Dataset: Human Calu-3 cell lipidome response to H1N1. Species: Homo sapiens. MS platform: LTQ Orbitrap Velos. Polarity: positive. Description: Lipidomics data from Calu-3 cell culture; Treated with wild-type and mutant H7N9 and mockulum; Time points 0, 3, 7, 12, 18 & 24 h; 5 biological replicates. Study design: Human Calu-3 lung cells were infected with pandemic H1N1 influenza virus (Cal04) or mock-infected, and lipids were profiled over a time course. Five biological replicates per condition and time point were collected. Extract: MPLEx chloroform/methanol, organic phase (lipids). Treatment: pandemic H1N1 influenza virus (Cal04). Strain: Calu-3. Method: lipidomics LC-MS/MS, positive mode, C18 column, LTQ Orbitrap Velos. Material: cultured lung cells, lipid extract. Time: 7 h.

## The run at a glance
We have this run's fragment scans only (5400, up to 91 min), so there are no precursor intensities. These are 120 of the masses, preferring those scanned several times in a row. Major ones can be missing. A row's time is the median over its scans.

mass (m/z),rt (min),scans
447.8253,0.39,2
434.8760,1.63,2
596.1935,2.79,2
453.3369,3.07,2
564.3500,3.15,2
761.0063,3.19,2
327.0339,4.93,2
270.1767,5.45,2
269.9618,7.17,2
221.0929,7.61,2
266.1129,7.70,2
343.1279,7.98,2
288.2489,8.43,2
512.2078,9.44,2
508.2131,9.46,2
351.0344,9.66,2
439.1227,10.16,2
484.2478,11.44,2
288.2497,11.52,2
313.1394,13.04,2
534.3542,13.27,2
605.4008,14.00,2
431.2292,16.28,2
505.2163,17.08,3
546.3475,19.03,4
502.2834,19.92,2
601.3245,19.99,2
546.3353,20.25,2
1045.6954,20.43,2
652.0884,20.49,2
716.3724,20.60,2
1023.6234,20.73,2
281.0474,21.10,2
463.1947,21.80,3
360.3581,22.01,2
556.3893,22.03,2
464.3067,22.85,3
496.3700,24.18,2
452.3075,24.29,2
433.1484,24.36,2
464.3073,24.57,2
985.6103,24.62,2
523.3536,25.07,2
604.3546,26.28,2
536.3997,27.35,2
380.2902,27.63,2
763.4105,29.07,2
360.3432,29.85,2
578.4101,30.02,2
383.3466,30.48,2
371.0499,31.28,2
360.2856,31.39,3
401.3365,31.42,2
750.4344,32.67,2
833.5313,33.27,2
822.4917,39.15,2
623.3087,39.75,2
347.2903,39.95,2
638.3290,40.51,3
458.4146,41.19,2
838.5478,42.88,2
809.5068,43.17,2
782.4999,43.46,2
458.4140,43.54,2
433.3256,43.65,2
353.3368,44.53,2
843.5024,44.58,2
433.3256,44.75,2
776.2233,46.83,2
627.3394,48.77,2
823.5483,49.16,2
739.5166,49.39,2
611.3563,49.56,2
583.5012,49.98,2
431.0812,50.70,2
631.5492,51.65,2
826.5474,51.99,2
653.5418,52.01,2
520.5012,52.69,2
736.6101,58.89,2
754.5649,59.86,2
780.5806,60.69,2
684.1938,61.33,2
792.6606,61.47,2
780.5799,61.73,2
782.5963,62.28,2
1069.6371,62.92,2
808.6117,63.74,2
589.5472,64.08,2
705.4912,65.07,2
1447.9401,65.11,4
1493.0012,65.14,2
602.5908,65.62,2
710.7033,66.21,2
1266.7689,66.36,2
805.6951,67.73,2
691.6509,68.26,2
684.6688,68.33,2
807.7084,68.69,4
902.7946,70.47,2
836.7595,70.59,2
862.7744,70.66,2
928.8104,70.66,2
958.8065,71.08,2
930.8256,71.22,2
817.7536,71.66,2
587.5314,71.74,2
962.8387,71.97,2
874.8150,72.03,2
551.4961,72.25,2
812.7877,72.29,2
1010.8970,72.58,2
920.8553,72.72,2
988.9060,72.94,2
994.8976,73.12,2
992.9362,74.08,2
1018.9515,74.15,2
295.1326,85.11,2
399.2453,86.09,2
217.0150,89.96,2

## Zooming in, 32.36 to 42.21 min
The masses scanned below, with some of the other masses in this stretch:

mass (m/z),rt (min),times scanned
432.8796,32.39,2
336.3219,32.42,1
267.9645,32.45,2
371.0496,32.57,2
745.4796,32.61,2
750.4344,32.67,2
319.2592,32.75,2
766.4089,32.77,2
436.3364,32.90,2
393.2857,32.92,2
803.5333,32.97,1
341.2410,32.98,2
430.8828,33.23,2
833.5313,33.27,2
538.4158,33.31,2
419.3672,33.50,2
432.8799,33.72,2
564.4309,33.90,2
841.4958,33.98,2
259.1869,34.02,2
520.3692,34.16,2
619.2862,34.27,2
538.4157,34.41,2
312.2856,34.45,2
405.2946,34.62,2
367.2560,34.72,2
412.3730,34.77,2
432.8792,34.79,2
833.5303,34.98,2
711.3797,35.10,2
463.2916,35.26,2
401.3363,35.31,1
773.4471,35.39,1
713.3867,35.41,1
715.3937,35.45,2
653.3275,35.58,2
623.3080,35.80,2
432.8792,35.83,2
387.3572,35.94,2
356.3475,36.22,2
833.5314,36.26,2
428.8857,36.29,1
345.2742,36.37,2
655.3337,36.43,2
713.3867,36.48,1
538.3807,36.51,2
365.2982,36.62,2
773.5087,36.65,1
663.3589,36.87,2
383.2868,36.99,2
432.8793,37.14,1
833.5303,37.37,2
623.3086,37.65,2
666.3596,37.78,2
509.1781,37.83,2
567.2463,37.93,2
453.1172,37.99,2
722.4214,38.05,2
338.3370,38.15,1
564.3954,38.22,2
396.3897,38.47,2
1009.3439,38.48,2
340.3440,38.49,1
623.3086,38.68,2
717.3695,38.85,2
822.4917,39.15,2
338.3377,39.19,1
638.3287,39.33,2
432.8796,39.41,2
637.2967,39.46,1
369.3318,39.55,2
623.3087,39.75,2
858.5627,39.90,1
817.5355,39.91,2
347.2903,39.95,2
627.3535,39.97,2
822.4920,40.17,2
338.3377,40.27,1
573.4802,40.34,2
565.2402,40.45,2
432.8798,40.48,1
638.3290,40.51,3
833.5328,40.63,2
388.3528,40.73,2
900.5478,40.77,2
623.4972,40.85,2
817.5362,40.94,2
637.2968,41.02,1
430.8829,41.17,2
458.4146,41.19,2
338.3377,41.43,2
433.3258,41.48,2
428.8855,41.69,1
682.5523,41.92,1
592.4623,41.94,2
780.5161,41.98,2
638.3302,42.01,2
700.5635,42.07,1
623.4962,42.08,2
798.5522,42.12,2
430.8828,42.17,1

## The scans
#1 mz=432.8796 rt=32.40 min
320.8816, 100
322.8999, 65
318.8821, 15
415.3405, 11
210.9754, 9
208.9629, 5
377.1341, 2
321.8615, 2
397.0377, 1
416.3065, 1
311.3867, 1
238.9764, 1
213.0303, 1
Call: Likely inorganic or metal-containing ion. A better scan would help confirm this.

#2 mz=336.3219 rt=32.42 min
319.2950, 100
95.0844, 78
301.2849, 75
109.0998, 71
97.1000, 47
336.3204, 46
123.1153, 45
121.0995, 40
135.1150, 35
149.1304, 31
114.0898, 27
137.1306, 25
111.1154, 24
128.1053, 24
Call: Losses from the precursor: NH3 to 319.2950, H2O + NH3 to 301.2849.

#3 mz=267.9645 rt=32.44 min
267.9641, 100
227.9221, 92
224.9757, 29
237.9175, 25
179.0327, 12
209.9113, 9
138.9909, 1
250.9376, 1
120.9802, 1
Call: Likely inorganic or metal-containing ion.

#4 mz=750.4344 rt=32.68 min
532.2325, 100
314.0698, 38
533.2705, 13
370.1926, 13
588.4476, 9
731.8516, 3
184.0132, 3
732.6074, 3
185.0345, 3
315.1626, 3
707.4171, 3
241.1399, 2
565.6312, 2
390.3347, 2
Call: Tentative formulas, best first: C38H66NNaO10P+ 0.19.

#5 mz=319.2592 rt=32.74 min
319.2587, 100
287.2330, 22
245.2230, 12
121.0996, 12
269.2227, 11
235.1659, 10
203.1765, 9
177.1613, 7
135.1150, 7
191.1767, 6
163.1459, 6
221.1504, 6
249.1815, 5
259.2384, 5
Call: Losses from the precursor: CH4O to 287.2330, C2H4O2 to 259.2384.

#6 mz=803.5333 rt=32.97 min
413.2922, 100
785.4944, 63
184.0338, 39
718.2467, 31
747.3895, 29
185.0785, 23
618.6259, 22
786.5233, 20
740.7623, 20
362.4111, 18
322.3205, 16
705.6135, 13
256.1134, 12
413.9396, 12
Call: Ion formula probably C45H76N2O8P+. A better scan would help confirm this.

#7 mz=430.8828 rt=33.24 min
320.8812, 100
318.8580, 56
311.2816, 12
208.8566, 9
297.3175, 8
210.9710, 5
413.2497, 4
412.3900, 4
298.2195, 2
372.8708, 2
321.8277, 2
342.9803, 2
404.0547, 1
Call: Likely inorganic or metal-containing ion. A better scan would help confirm this.

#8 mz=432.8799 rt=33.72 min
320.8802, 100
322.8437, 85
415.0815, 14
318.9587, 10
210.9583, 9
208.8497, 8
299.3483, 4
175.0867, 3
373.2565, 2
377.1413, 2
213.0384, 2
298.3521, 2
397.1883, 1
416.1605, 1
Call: Likely inorganic or metal-containing ion. A better scan would help confirm this.

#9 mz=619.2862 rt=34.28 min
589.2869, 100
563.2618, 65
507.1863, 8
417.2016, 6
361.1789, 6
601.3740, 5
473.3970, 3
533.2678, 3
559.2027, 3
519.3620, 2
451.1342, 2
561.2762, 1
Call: Tentative formulas, best first: C31H43N2O11+ 0.11.

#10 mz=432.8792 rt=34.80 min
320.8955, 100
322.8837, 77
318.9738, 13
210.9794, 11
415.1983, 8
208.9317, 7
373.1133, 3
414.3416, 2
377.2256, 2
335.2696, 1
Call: Likely inorganic or metal-containing ion. A better scan would help confirm this.

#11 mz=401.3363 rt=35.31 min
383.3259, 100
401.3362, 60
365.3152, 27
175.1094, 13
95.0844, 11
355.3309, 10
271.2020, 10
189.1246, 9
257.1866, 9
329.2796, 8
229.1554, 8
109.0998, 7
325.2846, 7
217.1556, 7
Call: Losses from the precursor: H2O to 383.3259, 2 H2O to 365.3152. Tentative formulas, best first: C22H45N2O4+ 0.95. The first would be C22H44N2O4 as [M+H]+. If C22H45N2O4+: peaks explained: 383.3259 C22H43N2O3+, 365.3152 C22H41N2O2+, 355.3309 C21H43N2O2+, 329.2796 C18H37N2O3+, 325.2846 C19H37N2O2+, 271.2020 C14H27N2O3+, 257.1866 C13H25N2O3+, 229.1554 C11H21N2O3+, 217.1556 C10H21N2O3+.

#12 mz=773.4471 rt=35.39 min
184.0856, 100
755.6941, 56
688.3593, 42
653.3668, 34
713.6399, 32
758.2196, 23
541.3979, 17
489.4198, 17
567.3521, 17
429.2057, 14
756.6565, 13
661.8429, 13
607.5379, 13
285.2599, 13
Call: Ion formula probably C41H66NaO12+. A better scan would help confirm this.

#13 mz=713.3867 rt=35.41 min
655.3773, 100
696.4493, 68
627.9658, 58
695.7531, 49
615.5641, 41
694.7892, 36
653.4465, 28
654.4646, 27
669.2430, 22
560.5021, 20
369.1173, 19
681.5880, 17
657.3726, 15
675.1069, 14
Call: Ion formula probably C38H58NaO11+. Much of the strong signal is not assigned to this ion.

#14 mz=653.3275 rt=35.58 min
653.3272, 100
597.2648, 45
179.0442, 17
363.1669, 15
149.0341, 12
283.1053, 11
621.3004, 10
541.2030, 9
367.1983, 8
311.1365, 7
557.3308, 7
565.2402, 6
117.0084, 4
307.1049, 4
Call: Losses from the precursor: CH4O to 621.3004, C4H8 to 597.2648.

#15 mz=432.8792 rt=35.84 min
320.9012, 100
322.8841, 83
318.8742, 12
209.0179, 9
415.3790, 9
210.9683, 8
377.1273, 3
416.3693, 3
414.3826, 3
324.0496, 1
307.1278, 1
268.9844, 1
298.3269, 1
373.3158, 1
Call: Likely inorganic or metal-containing ion. A better scan would help confirm this.

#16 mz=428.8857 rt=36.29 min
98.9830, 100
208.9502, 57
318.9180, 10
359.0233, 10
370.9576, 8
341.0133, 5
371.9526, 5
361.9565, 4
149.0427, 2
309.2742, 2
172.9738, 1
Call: Likely inorganic or metal-containing ion.

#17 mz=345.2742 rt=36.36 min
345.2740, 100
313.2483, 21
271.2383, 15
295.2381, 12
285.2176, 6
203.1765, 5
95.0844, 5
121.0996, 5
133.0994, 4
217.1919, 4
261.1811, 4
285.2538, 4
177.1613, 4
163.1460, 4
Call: Losses from the precursor: CH4O to 313.2483, C2H4O2 to 285.2538. Tentative formulas, best first: C18H37N2O4+ 0.30.

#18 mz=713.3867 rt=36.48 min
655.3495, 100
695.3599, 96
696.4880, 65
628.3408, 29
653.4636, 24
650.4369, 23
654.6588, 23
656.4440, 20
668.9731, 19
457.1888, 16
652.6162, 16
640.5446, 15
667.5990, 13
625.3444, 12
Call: Ion formula probably C38H58NaO11+. Much of the strong signal is not assigned to this ion.

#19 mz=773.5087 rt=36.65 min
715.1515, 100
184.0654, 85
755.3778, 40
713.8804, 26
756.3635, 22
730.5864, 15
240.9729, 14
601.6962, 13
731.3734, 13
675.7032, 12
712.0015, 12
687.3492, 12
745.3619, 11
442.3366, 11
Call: Ion formula probably C40H74N2O10P+. A better scan would help confirm this.

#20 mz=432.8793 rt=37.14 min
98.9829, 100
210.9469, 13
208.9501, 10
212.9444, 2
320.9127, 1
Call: Likely inorganic or metal-containing ion.

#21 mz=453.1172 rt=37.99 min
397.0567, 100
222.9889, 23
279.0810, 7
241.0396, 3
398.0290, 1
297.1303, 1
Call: Ion formula probably C22H22NaO9+. A better scan would help confirm this.

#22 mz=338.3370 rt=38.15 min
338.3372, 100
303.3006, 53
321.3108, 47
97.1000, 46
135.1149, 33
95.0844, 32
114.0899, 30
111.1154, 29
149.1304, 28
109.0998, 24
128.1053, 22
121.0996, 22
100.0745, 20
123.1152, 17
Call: Losses from the precursor: NH3 to 321.3108, H2O + NH3 to 303.3006.

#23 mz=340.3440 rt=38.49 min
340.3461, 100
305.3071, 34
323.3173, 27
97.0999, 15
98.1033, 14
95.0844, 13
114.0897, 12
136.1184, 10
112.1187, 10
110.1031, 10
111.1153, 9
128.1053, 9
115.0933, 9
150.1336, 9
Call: Losses from the precursor: NH3 to 323.3173, H2O + NH3 to 305.3071.

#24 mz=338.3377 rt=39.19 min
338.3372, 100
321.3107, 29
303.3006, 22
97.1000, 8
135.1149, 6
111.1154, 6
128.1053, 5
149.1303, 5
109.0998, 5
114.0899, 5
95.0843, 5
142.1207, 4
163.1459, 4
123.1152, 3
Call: Losses from the precursor: NH3 to 321.3107, H2O + NH3 to 303.3006.

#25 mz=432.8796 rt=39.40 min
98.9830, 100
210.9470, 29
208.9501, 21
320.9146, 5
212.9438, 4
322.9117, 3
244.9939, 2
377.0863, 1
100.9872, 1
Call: Likely inorganic or metal-containing ion.

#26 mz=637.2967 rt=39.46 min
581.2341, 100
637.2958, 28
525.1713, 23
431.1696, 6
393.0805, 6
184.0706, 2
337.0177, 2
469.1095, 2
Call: Losses from the precursor: C4H8 to 581.2341. Tentative formulas, best first: C34H46NaO10+ 0.29; C31H45N2O12+ 0.11.

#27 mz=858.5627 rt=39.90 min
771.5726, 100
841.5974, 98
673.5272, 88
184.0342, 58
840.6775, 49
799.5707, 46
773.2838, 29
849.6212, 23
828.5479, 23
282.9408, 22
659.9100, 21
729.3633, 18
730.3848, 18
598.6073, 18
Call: Ion formula probably C44H81N3O11P+. This ion alone may not settle the call.

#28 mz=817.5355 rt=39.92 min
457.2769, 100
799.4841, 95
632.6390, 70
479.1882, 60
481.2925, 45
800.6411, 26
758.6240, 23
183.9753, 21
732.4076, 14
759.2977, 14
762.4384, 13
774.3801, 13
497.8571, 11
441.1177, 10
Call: Ion formula probably C42H78N2O11P+. A better scan would help confirm this.

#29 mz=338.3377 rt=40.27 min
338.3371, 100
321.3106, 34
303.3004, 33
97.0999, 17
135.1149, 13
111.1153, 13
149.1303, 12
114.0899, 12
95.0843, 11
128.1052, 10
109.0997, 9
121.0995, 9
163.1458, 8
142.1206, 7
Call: Losses from the precursor: NH3 to 321.3106, H2O + NH3 to 303.3004.

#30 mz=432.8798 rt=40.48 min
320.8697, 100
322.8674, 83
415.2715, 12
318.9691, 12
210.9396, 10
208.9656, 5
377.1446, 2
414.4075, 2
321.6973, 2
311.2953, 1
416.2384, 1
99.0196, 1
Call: Likely inorganic or metal-containing ion. A better scan would help confirm this.

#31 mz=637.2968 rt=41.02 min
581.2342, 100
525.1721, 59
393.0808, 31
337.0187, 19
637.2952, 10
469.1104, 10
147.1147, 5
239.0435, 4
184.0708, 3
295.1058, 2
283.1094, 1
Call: Losses from the precursor: C4H8 to 581.2342. Tentative formulas, best first: C27H51NaO13P+ 0.12.

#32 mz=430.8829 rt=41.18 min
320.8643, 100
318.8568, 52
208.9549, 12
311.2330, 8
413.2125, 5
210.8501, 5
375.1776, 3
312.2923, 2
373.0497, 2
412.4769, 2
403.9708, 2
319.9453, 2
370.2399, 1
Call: Likely inorganic or metal-containing ion. A better scan would help confirm this.

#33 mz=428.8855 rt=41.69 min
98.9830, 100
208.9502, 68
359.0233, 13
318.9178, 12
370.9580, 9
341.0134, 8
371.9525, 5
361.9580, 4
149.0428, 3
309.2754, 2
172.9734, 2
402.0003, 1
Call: Likely inorganic or metal-containing ion.

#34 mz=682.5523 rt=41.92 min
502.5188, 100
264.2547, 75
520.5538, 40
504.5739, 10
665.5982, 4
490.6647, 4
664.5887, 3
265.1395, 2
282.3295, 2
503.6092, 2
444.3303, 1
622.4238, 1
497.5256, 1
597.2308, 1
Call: Likely inorganic or metal-containing ion.

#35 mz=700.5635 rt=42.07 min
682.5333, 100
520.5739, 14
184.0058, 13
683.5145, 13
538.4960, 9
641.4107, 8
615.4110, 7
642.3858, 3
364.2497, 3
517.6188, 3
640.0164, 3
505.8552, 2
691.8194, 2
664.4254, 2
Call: Tentative formulas, best first: C40H79NO6P+ 0.12.

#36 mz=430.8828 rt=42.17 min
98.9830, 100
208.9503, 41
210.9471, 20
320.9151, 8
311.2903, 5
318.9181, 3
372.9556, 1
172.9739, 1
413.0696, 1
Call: Likely inorganic or metal-containing ion.

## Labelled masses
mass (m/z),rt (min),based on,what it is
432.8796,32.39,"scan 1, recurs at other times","probably an inorganic or metal-containing ion (perhaps background, or a peak's tail)"
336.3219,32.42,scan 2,not assigned
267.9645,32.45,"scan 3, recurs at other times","probably an inorganic or metal-containing ion (perhaps background, or a peak's tail)"
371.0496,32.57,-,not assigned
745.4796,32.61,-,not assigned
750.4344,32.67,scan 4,not assigned
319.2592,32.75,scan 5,not assigned
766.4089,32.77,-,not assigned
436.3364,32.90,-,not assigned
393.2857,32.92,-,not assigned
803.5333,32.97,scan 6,tentatively C45H76N2O8P+
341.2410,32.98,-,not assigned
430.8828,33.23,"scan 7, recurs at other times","probably an inorganic or metal-containing ion (perhaps background, or a peak's tail)"
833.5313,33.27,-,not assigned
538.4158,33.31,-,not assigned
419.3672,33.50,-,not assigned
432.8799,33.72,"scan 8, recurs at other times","probably an inorganic or metal-containing ion (perhaps background, or a peak's tail)"
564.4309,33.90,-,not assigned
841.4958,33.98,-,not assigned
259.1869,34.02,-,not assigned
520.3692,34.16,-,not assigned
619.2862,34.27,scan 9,not assigned
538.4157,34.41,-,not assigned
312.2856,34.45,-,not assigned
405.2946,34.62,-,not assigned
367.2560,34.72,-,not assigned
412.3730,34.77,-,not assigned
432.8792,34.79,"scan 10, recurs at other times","probably an inorganic or metal-containing ion (perhaps background, or a peak's tail)"
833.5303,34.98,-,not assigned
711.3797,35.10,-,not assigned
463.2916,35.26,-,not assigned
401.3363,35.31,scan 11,not assigned
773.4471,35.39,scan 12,tentatively C41H66NaO12+
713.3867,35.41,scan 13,tentatively C38H58NaO11+ (the spectrum may be mixed)
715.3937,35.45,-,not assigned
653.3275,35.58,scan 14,not assigned
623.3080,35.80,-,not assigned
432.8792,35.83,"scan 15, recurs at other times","probably an inorganic or metal-containing ion (perhaps background, or a peak's tail)"
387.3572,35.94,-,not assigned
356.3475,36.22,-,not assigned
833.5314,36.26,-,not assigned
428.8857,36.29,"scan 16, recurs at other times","probably an inorganic or metal-containing ion (perhaps background, or a peak's tail)"
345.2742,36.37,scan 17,not assigned
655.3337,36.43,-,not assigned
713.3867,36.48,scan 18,tentatively C38H58NaO11+ (the spectrum may be mixed)
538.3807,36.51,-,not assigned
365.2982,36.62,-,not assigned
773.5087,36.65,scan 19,tentatively C40H74N2O10P+
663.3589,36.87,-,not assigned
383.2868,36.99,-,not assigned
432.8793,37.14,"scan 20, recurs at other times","probably an inorganic or metal-containing ion (perhaps background, or a peak's tail)"
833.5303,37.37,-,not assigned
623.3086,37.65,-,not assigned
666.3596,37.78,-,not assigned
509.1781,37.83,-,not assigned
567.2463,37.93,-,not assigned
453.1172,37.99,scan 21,tentatively C22H22NaO9+
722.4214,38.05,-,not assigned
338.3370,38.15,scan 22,not assigned
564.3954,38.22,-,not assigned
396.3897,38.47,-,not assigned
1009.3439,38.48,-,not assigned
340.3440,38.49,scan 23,not assigned
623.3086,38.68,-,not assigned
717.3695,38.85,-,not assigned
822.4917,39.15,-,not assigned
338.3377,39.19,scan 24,not assigned
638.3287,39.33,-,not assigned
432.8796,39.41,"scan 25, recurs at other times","probably an inorganic or metal-containing ion (perhaps background, or a peak's tail)"
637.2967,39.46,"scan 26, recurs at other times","not assigned (perhaps background, or a peak's tail)"
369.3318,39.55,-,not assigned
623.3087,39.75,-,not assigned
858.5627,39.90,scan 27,tentatively C44H81N3O11P+
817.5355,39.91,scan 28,tentatively C42H78N2O11P+
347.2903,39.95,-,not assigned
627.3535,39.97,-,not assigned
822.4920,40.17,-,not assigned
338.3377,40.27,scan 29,not assigned
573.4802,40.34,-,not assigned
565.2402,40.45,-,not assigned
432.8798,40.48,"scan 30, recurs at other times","probably an inorganic or metal-containing ion (perhaps background, or a peak's tail)"
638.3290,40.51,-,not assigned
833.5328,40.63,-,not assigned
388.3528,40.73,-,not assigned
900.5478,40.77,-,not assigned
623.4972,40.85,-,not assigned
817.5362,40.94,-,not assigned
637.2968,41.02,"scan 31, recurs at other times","not assigned (perhaps background, or a peak's tail)"
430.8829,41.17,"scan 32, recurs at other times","probably an inorganic or metal-containing ion (perhaps background, or a peak's tail)"
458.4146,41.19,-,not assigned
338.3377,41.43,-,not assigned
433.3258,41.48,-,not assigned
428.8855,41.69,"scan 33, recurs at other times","probably an inorganic or metal-containing ion (perhaps background, or a peak's tail)"
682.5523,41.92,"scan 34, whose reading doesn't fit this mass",not assigned
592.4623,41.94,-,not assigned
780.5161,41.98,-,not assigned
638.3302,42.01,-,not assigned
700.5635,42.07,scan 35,not assigned
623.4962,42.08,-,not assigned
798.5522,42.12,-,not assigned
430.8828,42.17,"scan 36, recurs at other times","probably an inorganic or metal-containing ion (perhaps background, or a peak's tail)"